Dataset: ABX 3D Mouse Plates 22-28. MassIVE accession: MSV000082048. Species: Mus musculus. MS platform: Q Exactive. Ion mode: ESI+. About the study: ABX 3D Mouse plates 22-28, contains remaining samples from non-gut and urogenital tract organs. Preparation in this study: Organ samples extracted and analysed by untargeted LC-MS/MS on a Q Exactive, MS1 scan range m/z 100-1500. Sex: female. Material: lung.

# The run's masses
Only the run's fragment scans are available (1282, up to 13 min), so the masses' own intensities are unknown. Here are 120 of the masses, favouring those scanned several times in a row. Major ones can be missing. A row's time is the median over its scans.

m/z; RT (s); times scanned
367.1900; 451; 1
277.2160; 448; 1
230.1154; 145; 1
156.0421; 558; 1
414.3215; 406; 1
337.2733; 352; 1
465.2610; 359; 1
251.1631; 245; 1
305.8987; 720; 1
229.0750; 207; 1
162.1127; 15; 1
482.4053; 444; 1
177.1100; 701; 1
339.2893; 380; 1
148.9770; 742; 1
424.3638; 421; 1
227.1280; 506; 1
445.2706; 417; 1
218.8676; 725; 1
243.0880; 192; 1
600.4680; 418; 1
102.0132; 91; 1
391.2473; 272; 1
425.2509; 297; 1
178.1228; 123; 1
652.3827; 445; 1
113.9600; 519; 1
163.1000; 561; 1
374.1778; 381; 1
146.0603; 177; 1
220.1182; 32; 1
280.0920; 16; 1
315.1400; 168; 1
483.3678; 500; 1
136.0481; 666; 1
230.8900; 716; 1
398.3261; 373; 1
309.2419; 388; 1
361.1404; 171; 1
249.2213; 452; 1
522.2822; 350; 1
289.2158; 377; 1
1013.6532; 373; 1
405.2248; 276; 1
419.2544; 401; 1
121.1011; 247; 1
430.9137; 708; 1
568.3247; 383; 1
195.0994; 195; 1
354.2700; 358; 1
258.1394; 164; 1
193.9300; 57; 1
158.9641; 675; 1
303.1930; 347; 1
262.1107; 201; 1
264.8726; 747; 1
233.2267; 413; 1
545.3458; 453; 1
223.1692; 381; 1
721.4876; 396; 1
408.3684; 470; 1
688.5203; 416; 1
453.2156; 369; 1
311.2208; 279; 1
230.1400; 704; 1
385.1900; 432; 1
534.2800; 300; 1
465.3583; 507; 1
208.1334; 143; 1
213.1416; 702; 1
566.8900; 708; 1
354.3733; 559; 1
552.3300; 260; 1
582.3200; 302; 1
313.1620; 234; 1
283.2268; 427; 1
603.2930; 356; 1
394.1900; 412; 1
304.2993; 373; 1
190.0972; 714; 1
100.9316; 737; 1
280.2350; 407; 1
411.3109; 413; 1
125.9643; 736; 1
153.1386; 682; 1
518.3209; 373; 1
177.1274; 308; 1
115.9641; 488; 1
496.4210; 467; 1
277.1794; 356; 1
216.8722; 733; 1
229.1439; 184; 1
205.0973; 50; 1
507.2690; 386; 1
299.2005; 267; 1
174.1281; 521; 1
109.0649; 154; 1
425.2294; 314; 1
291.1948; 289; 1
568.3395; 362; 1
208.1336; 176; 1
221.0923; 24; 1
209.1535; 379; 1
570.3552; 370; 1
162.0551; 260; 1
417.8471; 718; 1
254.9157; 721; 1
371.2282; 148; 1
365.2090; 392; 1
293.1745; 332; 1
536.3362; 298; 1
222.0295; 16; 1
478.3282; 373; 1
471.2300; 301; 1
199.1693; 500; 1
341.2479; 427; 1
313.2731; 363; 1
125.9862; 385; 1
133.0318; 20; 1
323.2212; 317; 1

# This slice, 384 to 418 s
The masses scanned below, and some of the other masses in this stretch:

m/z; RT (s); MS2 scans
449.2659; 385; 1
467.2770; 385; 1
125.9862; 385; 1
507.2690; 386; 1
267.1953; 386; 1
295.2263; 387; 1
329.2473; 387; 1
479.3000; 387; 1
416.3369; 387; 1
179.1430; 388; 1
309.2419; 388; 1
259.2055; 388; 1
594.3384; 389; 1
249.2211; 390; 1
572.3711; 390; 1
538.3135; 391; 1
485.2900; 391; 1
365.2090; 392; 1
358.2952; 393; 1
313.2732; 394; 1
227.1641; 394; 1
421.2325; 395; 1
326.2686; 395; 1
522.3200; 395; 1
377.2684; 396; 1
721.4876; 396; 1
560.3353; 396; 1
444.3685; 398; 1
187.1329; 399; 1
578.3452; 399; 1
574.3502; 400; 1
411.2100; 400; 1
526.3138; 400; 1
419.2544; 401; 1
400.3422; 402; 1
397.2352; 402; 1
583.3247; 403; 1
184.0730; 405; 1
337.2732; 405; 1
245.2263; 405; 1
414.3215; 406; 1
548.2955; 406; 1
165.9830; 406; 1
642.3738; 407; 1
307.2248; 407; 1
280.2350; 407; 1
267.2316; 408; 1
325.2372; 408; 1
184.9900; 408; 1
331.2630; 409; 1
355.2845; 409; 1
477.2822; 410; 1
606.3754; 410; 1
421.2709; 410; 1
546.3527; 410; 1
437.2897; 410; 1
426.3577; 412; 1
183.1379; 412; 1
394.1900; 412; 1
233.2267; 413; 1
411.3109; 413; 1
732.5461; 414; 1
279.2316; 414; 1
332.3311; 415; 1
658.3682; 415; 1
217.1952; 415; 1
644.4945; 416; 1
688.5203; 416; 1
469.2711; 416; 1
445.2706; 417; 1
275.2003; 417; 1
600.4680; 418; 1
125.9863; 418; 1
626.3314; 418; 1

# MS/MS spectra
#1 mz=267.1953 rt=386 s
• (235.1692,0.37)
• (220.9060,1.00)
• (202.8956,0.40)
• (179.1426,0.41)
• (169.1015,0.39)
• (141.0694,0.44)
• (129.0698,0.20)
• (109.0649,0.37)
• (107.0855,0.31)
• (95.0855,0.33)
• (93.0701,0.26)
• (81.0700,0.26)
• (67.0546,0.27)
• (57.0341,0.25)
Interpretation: Tentative composition C16H27O3+. (p = 0.80).
Annotated peaks: 235.1692 C15H23O2+ (CH4O lost) | 179.1426 C12H19O+ (C4H8O2 lost) | 169.1015 C13H13+ | 141.0694 C11H9+ | 129.0698 C10H9+ | 109.0649 C7H9O+ (C9H18O2 lost) | 107.0855 C8H11+ (C8H16O3 lost) | 95.0855 C7H11+ (C9H16O3 lost) | 93.0701 C7H9+ (C9H18O3 lost) | 81.0700 C6H9+ (C10H18O3 lost) | 67.0546 C5H7+ | 57.0341 C3H5O+
Candidates for C16H26O3 [M+H]+, with the chance of each: Juvenile hormone II acid, CCC1(C)OC1CCC(C)=CCCC(C)=CC(=O)O (0.06) | C=C(CCC(=O)OC)C1CC(C)(C)C1CCC(C)=O (0.04) | COC1CCC(C)=CCC(C)(C)C=CC(=O)C1CO (0.03) | other (0.87)

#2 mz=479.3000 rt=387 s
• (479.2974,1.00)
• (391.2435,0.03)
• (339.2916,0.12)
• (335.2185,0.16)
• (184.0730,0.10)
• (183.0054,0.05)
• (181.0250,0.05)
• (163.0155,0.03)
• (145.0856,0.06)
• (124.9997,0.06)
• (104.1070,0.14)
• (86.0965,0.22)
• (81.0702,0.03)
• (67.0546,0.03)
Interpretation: Low-mass fragments fit 145.0856 C7H13O3+, 104.1070 C5H14NO+, 86.0965 C5H12N+, 81.0702 C6H9+, 67.0546 C5H7+. Often a marker: 104.1070 (choline); isomers are possible.

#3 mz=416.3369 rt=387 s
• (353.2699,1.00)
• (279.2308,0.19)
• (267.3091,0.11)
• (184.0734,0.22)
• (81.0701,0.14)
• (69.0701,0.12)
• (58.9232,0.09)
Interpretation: Tentative composition C23H46NO5+. Another ion of the same compound would help confirm this. (p = 0.60).
Annotated peaks: 353.2699 C21H37O4+ | 81.0701 C6H9+ | 69.0701 C5H9+

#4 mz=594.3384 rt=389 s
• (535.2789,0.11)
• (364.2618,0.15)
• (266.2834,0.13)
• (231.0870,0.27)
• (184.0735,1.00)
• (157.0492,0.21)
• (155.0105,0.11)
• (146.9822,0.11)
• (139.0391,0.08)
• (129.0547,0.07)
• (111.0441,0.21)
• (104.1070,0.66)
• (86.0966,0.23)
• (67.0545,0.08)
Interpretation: Tentative composition C28H53NO10P+. This scan alone may not settle the call. (p = 0.81).
Annotated peaks: 364.2618 C18H39NO4P+ | 231.0870 C10H15O6+ | 184.0735 C5H15NO4P+ | 157.0492 C7H9O4+ | 155.0105 C3H8O5P+ | 139.0391 C7H7O3+ | 129.0547 C6H9O3+ | 111.0441 C6H7O2+ | 104.1070 C5H14NO+ | 86.0966 C5H12N+ | 67.0545 C5H7+

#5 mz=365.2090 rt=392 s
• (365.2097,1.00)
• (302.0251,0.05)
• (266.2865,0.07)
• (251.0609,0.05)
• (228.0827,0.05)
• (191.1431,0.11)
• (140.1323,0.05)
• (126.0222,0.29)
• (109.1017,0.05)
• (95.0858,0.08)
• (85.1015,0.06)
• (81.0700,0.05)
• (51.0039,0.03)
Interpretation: Tentative composition C22H30NaO3+. This scan alone may not settle the call.

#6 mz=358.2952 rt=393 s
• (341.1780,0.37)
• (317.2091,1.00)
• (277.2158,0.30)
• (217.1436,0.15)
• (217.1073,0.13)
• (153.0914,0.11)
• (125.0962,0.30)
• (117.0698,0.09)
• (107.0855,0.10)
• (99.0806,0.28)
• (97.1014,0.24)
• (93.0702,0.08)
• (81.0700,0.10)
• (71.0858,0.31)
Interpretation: Tentative composition C20H40NO4+. (p = 0.52).
Annotated peaks: 277.2158 C18H29O2+ | 217.1436 C11H21O4+ (C9H19N lost) | 153.0914 C9H13O2+ | 125.0962 C8H13O+ | 117.0698 C9H9+ | 107.0855 C8H11+ | 99.0806 C6H11O+ | 97.1014 C7H13+ | 93.0702 C7H9+ | 81.0700 C6H9+ | 71.0858 C5H11+

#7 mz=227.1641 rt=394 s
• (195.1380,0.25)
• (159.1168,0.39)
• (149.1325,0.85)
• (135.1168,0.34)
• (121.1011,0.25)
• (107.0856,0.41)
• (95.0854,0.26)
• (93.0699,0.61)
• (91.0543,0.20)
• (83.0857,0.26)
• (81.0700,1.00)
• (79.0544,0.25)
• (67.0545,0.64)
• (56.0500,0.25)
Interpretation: C13H23O3+; most likely C13H22O3 as [M+H]+. No structure assigned. (p = 0.77). Likely class: Fatty Acyls.
Annotated peaks: 195.1380 C12H19O2+ (CH4O lost) | 159.1168 C12H15+ | 149.1325 C11H17+ (C2H6O3 lost) | 135.1168 C10H15+ (C3H8O3 lost) | 121.1011 C9H13+ (C4H10O3 lost) | 107.0856 C8H11+ (C5H12O3 lost) | 95.0854 C7H11+ (C6H12O3 lost) | 93.0699 C7H9+ (C6H14O3 lost) | 91.0543 C7H7+ | 83.0857 C6H11+ (C7H12O3 lost) | 81.0700 C6H9+ (C7H14O3 lost) | 79.0544 C6H7+ (C7H16O3 lost) | 67.0545 C5H7+ (C8H16O3 lost)

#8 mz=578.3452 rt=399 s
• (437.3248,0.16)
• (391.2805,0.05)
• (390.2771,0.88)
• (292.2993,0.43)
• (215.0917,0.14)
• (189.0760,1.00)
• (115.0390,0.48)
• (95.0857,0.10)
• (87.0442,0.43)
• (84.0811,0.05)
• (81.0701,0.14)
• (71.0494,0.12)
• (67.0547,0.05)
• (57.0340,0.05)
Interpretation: Tentative composition C28H53NO9P+.
Annotated peaks: 390.2771 C20H41NO4P+ (C8H12O5 lost) | 292.2993 C20H38N+ | 215.0917 C10H15O5+ | 189.0760 C8H13O5+ | 115.0390 C5H7O3+ | 95.0857 C7H11+ | 87.0442 C4H7O2+ | 84.0811 C5H10N+ | 81.0701 C6H9+ | 71.0494 C4H7O+ | 67.0547 C5H7+ | 57.0340 C3H5O+

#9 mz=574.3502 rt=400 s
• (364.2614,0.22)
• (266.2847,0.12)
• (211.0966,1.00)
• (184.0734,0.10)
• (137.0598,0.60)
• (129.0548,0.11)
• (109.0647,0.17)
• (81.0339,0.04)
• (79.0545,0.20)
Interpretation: Candidate ion formulas, none certain: C29H53NO8P+, score 0.71; C34H49NNaO5+, score 0.08. The first would be C29H52NO8P as [M+H]+. Assuming C29H53NO8P+: fragments: 364.2614 C18H39NO4P+, 266.2847 C18H36N+, 211.0966 C11H15O4+, 184.0734 C5H15NO4P+, 137.0598 C8H9O2+, 129.0548 C6H9O3+, 109.0647 C7H9O+, 81.0339 C5H5O+, 79.0545 C6H7+.

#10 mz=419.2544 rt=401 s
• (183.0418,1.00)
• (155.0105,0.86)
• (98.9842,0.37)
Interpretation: Candidate ion formulas, none certain: C21H40O6P+, score 0.28; C19H41NaO6P+, score 0.11.

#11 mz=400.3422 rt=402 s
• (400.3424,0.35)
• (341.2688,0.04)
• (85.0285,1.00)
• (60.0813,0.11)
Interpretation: The ion is C23H46NO4+. (p = 1.00). Likely class: Fatty Acyls.
Annotated peaks: 400.3424 C23H46NO4+ (precursor) | 341.2688 C20H37O4+ (C3H9N lost) | 85.0285 C4H5O2+ | 60.0813 C3H10N+

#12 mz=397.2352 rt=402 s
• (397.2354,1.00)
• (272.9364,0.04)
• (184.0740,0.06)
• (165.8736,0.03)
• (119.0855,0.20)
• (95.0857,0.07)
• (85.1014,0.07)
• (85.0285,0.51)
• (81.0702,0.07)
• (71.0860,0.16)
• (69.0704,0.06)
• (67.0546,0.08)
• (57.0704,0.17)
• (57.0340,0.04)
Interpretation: Candidate ion formulas, none certain: C18H38O7P+, score 0.59; C23H34NaO4+, score 0.10. The first would be C18H37O7P as [M+H]+. Assuming C18H38O7P+: peaks explained: 119.0855 C9H11+, 95.0857 C7H11+, 85.1014 C6H13+, 85.0285 C4H5O2+, 81.0702 C6H9+, 71.0860 C5H11+, 69.0704 C5H9+, 67.0546 C5H7+, 57.0704 C4H9+, 57.0340 C3H5O+.

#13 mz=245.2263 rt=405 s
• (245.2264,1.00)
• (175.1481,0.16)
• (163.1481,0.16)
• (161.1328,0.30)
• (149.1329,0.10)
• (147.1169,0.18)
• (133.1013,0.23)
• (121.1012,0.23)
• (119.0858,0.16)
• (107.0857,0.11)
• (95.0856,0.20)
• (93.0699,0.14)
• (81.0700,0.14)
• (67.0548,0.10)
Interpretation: The ion is C18H29+. (p = 1.00).
Annotated peaks: 245.2264 C18H29+ (precursor) | 175.1481 C13H19+ (C5H10 lost) | 163.1481 C12H19+ (C6H10 lost) | 161.1328 C12H17+ (C6H12 lost) | 149.1329 C11H17+ (C7H12 lost) | 147.1169 C11H15+ (C7H14 lost) | 133.1013 C10H13+ (C8H16 lost) | 121.1012 C9H13+ (C9H16 lost) | 119.0858 C9H11+ (C9H18 lost) | 107.0857 C8H11+ (C10H18 lost) | 95.0856 C7H11+ (C11H18 lost) | 93.0699 C7H9+ (C11H20 lost) | 81.0700 C6H9+ (C12H20 lost) | 67.0548 C5H7+ (C13H22 lost)

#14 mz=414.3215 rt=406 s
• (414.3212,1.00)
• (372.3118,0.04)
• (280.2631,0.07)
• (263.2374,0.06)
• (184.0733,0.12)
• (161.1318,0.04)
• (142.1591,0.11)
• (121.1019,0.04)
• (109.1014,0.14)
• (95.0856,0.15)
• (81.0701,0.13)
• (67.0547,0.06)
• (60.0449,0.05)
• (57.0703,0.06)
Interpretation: Neutral losses: C2H2O to 372.3118. Candidate ion formulas, none certain: C23H44NO5+, score 0.77. The first would be C23H43NO5 as [M+H]+. Assuming C23H44NO5+: fragment formulas: 372.3118 C21H42NO4+, 280.2631 C18H34NO+, 263.2374 C18H31O+, 161.1318 C12H17+, 142.1591 C9H20N+, 121.1019 C9H13+, 109.1014 C8H13+, 95.0856 C7H11+, 81.0701 C6H9+, 67.0547 C5H7+, 60.0449 C2H6NO+, 57.0703 C4H9+.

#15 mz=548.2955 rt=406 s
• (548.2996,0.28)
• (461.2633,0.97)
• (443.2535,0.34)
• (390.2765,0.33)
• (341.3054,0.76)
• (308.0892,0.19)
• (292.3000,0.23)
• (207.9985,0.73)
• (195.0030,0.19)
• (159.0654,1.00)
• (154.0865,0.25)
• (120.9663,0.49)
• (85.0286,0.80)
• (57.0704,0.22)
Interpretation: Probably LPS 18:0, C24H48NO9P, as [M+Na]+. (p = 0.85).
Annotated peaks: 548.2996 C24H48NNaO9P+ (precursor) | 461.2633 C21H43NaO7P+ (C3H5NO2 lost) | 443.2535 C21H41NaO6P+ (C3H7NO3 lost) | 390.2765 C20H41NO4P+ (C4H7NaO5 lost) | 341.3054 C21H41O3+ | 308.0892 C11H19NO7P+ | 292.3000 C20H38N+ | 207.9985 C3H8NNaO6P+ | 195.0030 C3H9NaO6P+ | 159.0654 C7H11O4+ | 154.0865 C8H12NO2+ | 85.0286 C4H5O2+ | 57.0704 C4H9+

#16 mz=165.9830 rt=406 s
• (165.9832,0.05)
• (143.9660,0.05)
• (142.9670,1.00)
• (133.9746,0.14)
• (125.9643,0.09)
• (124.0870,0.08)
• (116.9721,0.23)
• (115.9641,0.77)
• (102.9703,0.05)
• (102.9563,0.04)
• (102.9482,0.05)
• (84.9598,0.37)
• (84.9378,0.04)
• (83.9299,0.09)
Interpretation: Likely inorganic or metal-containing ion. (p = 0.80)

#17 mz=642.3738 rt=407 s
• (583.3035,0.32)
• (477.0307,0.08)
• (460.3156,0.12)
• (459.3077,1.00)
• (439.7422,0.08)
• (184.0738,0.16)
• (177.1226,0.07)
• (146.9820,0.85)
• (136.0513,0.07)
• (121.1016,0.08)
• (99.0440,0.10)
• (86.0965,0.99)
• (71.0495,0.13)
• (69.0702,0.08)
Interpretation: Tentative composition C31H58NNaO9P+.
Annotated peaks: 460.3156 C22H48NNaO5P+ (C9H10O4 lost) | 146.9820 C2H5NaO4P+ | 121.1016 C9H13+ | 99.0440 C5H7O2+ | 86.0965 C5H12N+ | 71.0495 C4H7O+ | 69.0702 C5H9+

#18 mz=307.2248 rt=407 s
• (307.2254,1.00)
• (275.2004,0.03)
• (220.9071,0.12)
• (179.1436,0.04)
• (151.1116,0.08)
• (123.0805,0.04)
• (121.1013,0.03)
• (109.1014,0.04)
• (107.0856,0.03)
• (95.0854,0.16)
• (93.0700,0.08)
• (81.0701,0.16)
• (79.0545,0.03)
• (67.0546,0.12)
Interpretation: Tentative composition C17H32NaO3+. Another ion of the same compound would help confirm this. (p = 0.51).
Annotated peaks: 307.2254 C17H32NaO3+ (precursor) | 179.1436 C12H19O+ | 151.1116 C10H15O+ | 123.0805 C8H11O+ | 121.1013 C9H13+ | 109.1014 C8H13+ (C9H19NaO3 lost) | 107.0856 C8H11+ | 95.0854 C7H11+ | 93.0700 C7H9+ | 81.0701 C6H9+ | 79.0545 C6H7+ | 67.0546 C5H7+

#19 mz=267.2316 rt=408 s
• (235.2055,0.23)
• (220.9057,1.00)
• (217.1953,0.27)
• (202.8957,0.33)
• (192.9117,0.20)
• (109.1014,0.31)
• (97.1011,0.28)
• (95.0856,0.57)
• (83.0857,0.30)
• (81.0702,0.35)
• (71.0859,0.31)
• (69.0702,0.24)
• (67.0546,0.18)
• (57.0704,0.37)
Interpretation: Tentative composition C17H31O2+. (p = 0.84).
Annotated peaks: 235.2055 C16H27O+ (CH4O lost) | 217.1953 C16H25+ | 109.1014 C8H13+ (C9H18O2 lost) | 97.1011 C7H13+ (C10H18O2 lost) | 95.0856 C7H11+ (C10H20O2 lost) | 83.0857 C6H11+ (C11H20O2 lost) | 81.0702 C6H9+ (C11H22O2 lost) | 71.0859 C5H11+ (C12H20O2 lost) | 69.0702 C5H9+ (C12H22O2 lost) | 67.0546 C5H7+ | 57.0704 C4H9+

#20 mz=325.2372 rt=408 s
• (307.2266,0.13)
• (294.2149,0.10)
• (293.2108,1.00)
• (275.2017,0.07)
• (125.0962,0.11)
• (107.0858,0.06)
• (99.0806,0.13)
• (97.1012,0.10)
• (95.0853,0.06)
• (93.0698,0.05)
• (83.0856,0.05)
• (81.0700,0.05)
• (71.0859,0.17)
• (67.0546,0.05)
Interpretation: A weak lead: FA 18:3;O2 methyl ester, C19H32O4, [M+H]+. (p = 0.66).
Annotated peaks: 307.2266 C19H31O3+ (H2O lost) | 293.2108 C18H29O3+ (CH4O lost) | 275.2017 C18H27O2+ | 125.0962 C8H13O+ | 107.0858 C8H11+ | 99.0806 C6H11O+ | 97.1012 C7H13+ | 95.0853 C7H11+ | 93.0698 C7H9+ | 83.0856 C6H11+ | 81.0700 C6H9+ | 71.0859 C5H11+ | 67.0546 C5H7+

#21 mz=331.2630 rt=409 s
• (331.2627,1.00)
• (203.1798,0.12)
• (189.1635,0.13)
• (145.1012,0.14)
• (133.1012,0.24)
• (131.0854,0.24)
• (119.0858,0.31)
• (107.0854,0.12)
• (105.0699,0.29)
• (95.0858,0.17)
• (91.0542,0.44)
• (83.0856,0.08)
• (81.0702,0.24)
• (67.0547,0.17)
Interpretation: The ion is C22H35O2+. (p = 1.00).
Annotated peaks: 331.2627 C22H35O2+ (precursor) | 203.1798 C15H23+ (C7H12O2 lost) | 189.1635 C14H21+ (C8H14O2 lost) | 145.1012 C11H13+ (C11H22O2 lost) | 133.1012 C10H13+ (C12H22O2 lost) | 131.0854 C10H11+ | 119.0858 C9H11+ | 107.0854 C8H11+ | 105.0699 C8H9+ | 95.0858 C7H11+ | 91.0542 C7H7+ | 83.0856 C6H11+ | 81.0702 C6H9+ | 67.0547 C5H7+

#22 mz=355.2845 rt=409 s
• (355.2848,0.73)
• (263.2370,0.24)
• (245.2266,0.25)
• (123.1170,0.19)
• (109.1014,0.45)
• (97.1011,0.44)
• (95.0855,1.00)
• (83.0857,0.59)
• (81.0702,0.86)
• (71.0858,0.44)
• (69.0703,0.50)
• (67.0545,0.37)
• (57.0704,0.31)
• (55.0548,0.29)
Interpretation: C21H39O4+; most likely C21H38O4 as [M+H]+. No structure assigned. (p = 0.95).
Annotated peaks: 355.2848 C21H39O4+ (precursor) | 263.2370 C18H31O+ (C3H8O3 lost) | 245.2266 C18H29+ | 123.1170 C9H15+ | 109.1014 C8H13+ | 97.1011 C7H13+ | 95.0855 C7H11+ | 83.0857 C6H11+ | 81.0702 C6H9+ | 71.0858 C5H11+ | 69.0703 C5H9+ | 67.0545 C5H7+ | 57.0704 C4H9+ | 55.0548 C4H7+

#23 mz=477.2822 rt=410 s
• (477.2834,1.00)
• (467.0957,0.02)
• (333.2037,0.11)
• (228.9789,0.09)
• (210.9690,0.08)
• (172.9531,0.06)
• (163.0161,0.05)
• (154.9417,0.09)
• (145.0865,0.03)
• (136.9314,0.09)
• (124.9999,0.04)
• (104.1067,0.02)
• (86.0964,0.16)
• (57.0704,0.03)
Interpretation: Low-mass fragments fit 145.0865 C7H13O3+, 104.1067 C5H14NO+, 86.0964 C5H12N+, 57.0704 C4H9+. Often a marker: 86.0964 (leucine or isoleucine immonium); isomers are possible.

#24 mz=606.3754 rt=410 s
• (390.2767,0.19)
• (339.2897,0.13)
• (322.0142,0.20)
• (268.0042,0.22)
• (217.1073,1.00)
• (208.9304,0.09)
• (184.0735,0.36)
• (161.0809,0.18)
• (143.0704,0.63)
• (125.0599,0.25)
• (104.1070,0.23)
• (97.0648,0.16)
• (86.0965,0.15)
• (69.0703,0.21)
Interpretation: Tentative composition C30H57NO9P+. This scan alone may not settle the call. (p = 0.79).
Annotated peaks: 390.2767 C20H41NO4P+ | 339.2897 C21H39O3+ | 217.1073 C10H17O5+ | 184.0735 C5H15NO4P+ | 161.0809 C7H13O4+ | 143.0704 C7H11O3+ | 125.0599 C7H9O2+ | 104.1070 C5H14NO+ | 97.0648 C6H9O+ | 86.0965 C5H12N+ | 69.0703 C5H9+

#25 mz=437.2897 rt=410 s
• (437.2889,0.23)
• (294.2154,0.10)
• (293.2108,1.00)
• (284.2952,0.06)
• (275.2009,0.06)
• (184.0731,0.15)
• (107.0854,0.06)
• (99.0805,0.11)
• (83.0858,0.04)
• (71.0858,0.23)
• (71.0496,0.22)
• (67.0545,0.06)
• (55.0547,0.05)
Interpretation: Candidate ion formulas, none certain: C25H41O6+, score 0.76. Assuming C25H41O6+: fragment formulas: 293.2108 C18H29O3+, 275.2009 C18H27O2+, 107.0854 C8H11+, 99.0805 C6H11O+, 83.0858 C6H11+, 71.0858 C5H11+, 71.0496 C4H7O+, 67.0545 C5H7+, 55.0547 C4H7+.

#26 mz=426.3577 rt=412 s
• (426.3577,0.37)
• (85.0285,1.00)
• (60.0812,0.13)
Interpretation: The ion is C25H48NO4+. (p = 1.00). Likely class: Fatty Acyls.
Annotated peaks: 426.3577 C25H48NO4+ (precursor) | 85.0285 C4H5O2+ | 60.0812 C3H10N+

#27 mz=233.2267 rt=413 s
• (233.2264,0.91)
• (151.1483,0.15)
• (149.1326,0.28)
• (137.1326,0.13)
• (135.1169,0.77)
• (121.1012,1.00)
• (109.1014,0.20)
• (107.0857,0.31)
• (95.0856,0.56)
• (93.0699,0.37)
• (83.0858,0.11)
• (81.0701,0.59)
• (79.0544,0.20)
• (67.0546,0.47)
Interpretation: The ion is C17H29+. (p = 1.00).
Annotated peaks: 233.2264 C17H29+ (precursor) | 151.1483 C11H19+ (C6H10 lost) | 149.1326 C11H17+ (C6H12 lost) | 137.1326 C10H17+ (C7H12 lost) | 135.1169 C10H15+ (C7H14 lost) | 121.1012 C9H13+ (C8H16 lost) | 109.1014 C8H13+ (C9H16 lost) | 107.0857 C8H11+ (C9H18 lost) | 95.0856 C7H11+ (C10H18 lost) | 93.0699 C7H9+ (C10H20 lost) | 83.0858 C6H11+ (C11H18 lost) | 81.0701 C6H9+ (C11H20 lost) | 79.0544 C6H7+ (C11H22 lost) | 67.0546 C5H7+ (C12H22 lost)
Candidates for C17H30O [M+H-H2O]+, with the chance of each: heptadeca-7,9,12-trien-6-ol, CCCCC=CCC=CC=CC(O)CCCCC (0.08) | C=CCCCCCC(O)C=CC=CCCCCC (in silico) (0.04) | other (0.88)

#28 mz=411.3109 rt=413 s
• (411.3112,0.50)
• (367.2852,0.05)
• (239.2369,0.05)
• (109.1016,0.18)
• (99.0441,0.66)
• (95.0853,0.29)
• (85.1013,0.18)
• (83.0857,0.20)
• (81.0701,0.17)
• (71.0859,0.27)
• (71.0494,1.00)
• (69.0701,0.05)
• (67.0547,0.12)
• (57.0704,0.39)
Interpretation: Tentative composition C24H43O5+.
Annotated peaks: 411.3112 C24H43O5+ (precursor) | 367.2852 C22H39O4+ (C2H4O lost) | 239.2369 C16H31O+ (C8H12O4 lost) | 109.1016 C8H13+ | 99.0441 C5H7O2+ | 95.0853 C7H11+ | 85.1013 C6H13+ | 83.0857 C6H11+ | 81.0701 C6H9+ | 71.0859 C5H11+ | 71.0494 C4H7O+ | 69.0701 C5H9+ | 67.0547 C5H7+ | 57.0704 C4H9+

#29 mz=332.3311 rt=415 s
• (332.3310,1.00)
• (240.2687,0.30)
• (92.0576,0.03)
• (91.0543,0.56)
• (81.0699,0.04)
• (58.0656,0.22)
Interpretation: The ion is C23H42N+. (p = 1.00).
Annotated peaks: 332.3310 C23H42N+ (precursor) | 240.2687 C16H34N+ (C7H8 lost) | 91.0543 C7H7+ | 81.0699 C6H9+ | 58.0656 C3H8N+

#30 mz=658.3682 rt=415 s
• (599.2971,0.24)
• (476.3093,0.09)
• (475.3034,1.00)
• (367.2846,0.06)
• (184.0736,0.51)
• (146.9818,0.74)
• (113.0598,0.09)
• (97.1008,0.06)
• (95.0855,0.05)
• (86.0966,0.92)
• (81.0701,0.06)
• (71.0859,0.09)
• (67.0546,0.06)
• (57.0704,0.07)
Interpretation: Tentative composition C31H58NNaO10P+.
Annotated peaks: 599.2971 C28H49NaO10P+ (C3H9N lost) | 367.2846 C22H39O4+ | 146.9818 C2H5NaO4P+ | 113.0598 C6H9O2+ | 97.1008 C7H13+ | 95.0855 C7H11+ | 86.0966 C5H12N+ | 81.0701 C6H9+ | 71.0859 C5H11+ | 67.0546 C5H7+ | 57.0704 C4H9+

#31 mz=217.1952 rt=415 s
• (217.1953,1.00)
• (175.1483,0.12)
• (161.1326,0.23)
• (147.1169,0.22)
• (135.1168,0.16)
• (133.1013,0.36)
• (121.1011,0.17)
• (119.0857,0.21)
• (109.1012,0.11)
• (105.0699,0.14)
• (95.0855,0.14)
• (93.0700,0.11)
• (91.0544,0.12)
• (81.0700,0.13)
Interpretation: The ion is C16H25+. (p = 1.00).
Annotated peaks: 217.1953 C16H25+ (precursor) | 175.1483 C13H19+ (C3H6 lost) | 161.1326 C12H17+ (C4H8 lost) | 147.1169 C11H15+ (C5H10 lost) | 135.1168 C10H15+ (C6H10 lost) | 133.1013 C10H13+ (C6H12 lost) | 121.1011 C9H13+ (C7H12 lost) | 119.0857 C9H11+ (C7H14 lost) | 109.1012 C8H13+ (C8H12 lost) | 105.0699 C8H9+ (C8H16 lost) | 95.0855 C7H11+ (C9H14 lost) | 93.0700 C7H9+ (C9H16 lost) | 91.0544 C7H7+ (C9H18 lost) | 81.0700 C6H9+ (C10H16 lost)

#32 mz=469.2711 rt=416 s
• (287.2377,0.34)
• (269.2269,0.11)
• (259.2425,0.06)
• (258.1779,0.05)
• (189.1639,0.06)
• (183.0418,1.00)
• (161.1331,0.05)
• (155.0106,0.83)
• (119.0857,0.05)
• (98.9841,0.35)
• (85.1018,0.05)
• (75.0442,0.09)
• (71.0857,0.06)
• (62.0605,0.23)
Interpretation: Tentative composition C25H42O6P+. Another ion of the same compound would help confirm this. (p = 0.70).
Annotated peaks: 287.2377 C20H31O+ (C5H11O5P lost) | 269.2269 C20H29+ | 259.2425 C19H31+ | 189.1639 C14H21+ | 183.0418 C5H12O5P+ | 161.1331 C12H17+ | 155.0106 C3H8O5P+ | 119.0857 C9H11+ | 98.9841 H4O4P+ | 85.1018 C6H13+ | 75.0442 C3H7O2+ | 71.0857 C5H11+

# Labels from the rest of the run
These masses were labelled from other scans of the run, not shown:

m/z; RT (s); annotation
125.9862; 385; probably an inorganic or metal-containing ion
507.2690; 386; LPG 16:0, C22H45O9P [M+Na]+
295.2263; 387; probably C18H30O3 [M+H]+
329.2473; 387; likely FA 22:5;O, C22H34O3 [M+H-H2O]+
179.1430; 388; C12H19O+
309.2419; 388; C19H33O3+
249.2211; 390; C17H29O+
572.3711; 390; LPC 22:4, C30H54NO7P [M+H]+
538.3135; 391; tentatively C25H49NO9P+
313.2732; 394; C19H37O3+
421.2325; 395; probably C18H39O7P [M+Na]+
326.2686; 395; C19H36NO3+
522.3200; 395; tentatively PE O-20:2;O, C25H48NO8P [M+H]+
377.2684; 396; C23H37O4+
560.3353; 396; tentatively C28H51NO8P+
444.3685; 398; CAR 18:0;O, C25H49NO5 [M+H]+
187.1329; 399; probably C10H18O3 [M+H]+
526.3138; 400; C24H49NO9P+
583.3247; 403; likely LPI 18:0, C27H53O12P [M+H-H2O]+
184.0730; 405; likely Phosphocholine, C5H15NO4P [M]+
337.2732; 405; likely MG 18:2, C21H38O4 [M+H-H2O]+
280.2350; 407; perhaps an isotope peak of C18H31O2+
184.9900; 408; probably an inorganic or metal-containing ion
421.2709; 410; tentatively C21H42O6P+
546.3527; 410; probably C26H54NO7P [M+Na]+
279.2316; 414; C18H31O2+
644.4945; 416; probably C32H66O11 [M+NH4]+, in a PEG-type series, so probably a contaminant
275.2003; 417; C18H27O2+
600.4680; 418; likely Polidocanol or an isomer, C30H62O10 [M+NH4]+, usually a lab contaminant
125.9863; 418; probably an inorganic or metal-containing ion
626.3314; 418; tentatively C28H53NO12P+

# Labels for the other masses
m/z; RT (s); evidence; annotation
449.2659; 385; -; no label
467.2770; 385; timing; probably [M+H-H2O]+ of the molecule that gives 507.2690 (LPG 16:0)
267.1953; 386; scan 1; tentatively C16H27O3+
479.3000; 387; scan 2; no label
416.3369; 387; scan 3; tentatively C23H46NO5+
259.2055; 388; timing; probably [M+H-2H2O]+ of the molecule that gives 295.2263 (C18H30O3)
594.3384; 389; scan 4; tentatively C28H53NO10P+
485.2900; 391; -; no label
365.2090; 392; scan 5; tentatively C22H30NaO3+
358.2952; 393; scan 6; tentatively C20H40NO4+
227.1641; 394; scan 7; probably C13H22O3 [M+H]+
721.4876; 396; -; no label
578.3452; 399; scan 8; tentatively C28H53NO9P+
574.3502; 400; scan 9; no label
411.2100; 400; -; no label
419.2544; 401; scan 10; no label
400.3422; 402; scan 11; C23H46NO4+
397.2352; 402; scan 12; no label
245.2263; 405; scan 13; C18H29+
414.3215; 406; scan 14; no label
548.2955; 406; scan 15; likely LPS 18:0, C24H48NO9P [M+Na]+
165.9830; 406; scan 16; probably an inorganic or metal-containing ion
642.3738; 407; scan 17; tentatively C31H58NNaO9P+
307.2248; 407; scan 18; tentatively C17H32NaO3+
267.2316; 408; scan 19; tentatively C17H31O2+
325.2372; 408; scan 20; tentatively FA 18:3;O2 methyl ester, C19H32O4 [M+H]+
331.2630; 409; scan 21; C22H35O2+
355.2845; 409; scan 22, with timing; probably [M+H]+ of the molecule that gives 337.2732 (likely MG 18:2)
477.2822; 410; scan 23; no label
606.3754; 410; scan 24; tentatively C30H57NO9P+
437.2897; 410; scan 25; no label
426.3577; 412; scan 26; C25H48NO4+
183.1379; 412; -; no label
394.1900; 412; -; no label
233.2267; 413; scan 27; C17H29+
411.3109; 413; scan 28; tentatively C24H43O5+
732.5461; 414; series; probably an ethoxylated polymer, in a series 44.026 Da apart in neutral mass
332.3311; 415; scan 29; C23H42N+
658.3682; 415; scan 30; tentatively C31H58NNaO10P+
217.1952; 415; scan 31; C16H25+
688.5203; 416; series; probably an ethoxylated polymer, in a series 44.026 Da apart in neutral mass
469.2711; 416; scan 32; tentatively C25H42O6P+
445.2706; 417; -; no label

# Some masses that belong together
- At 386 s, 2 masses probably come from one molecule, LPG 16:0 (C22H45O9P): 507.2690 [M+Na]+ and 467.2770 [M+H-H2O]+.
- At 387 s, 2 masses probably come from one molecule, C18H30O3: 295.2263 [M+H]+ and 259.2055 [M+H-2H2O]+.
- At 405 s, 2 masses probably come from one molecule, likely MG 18:2 (C21H38O4): 337.2732 [M+H-H2O]+ and 355.2845 [M+H]+.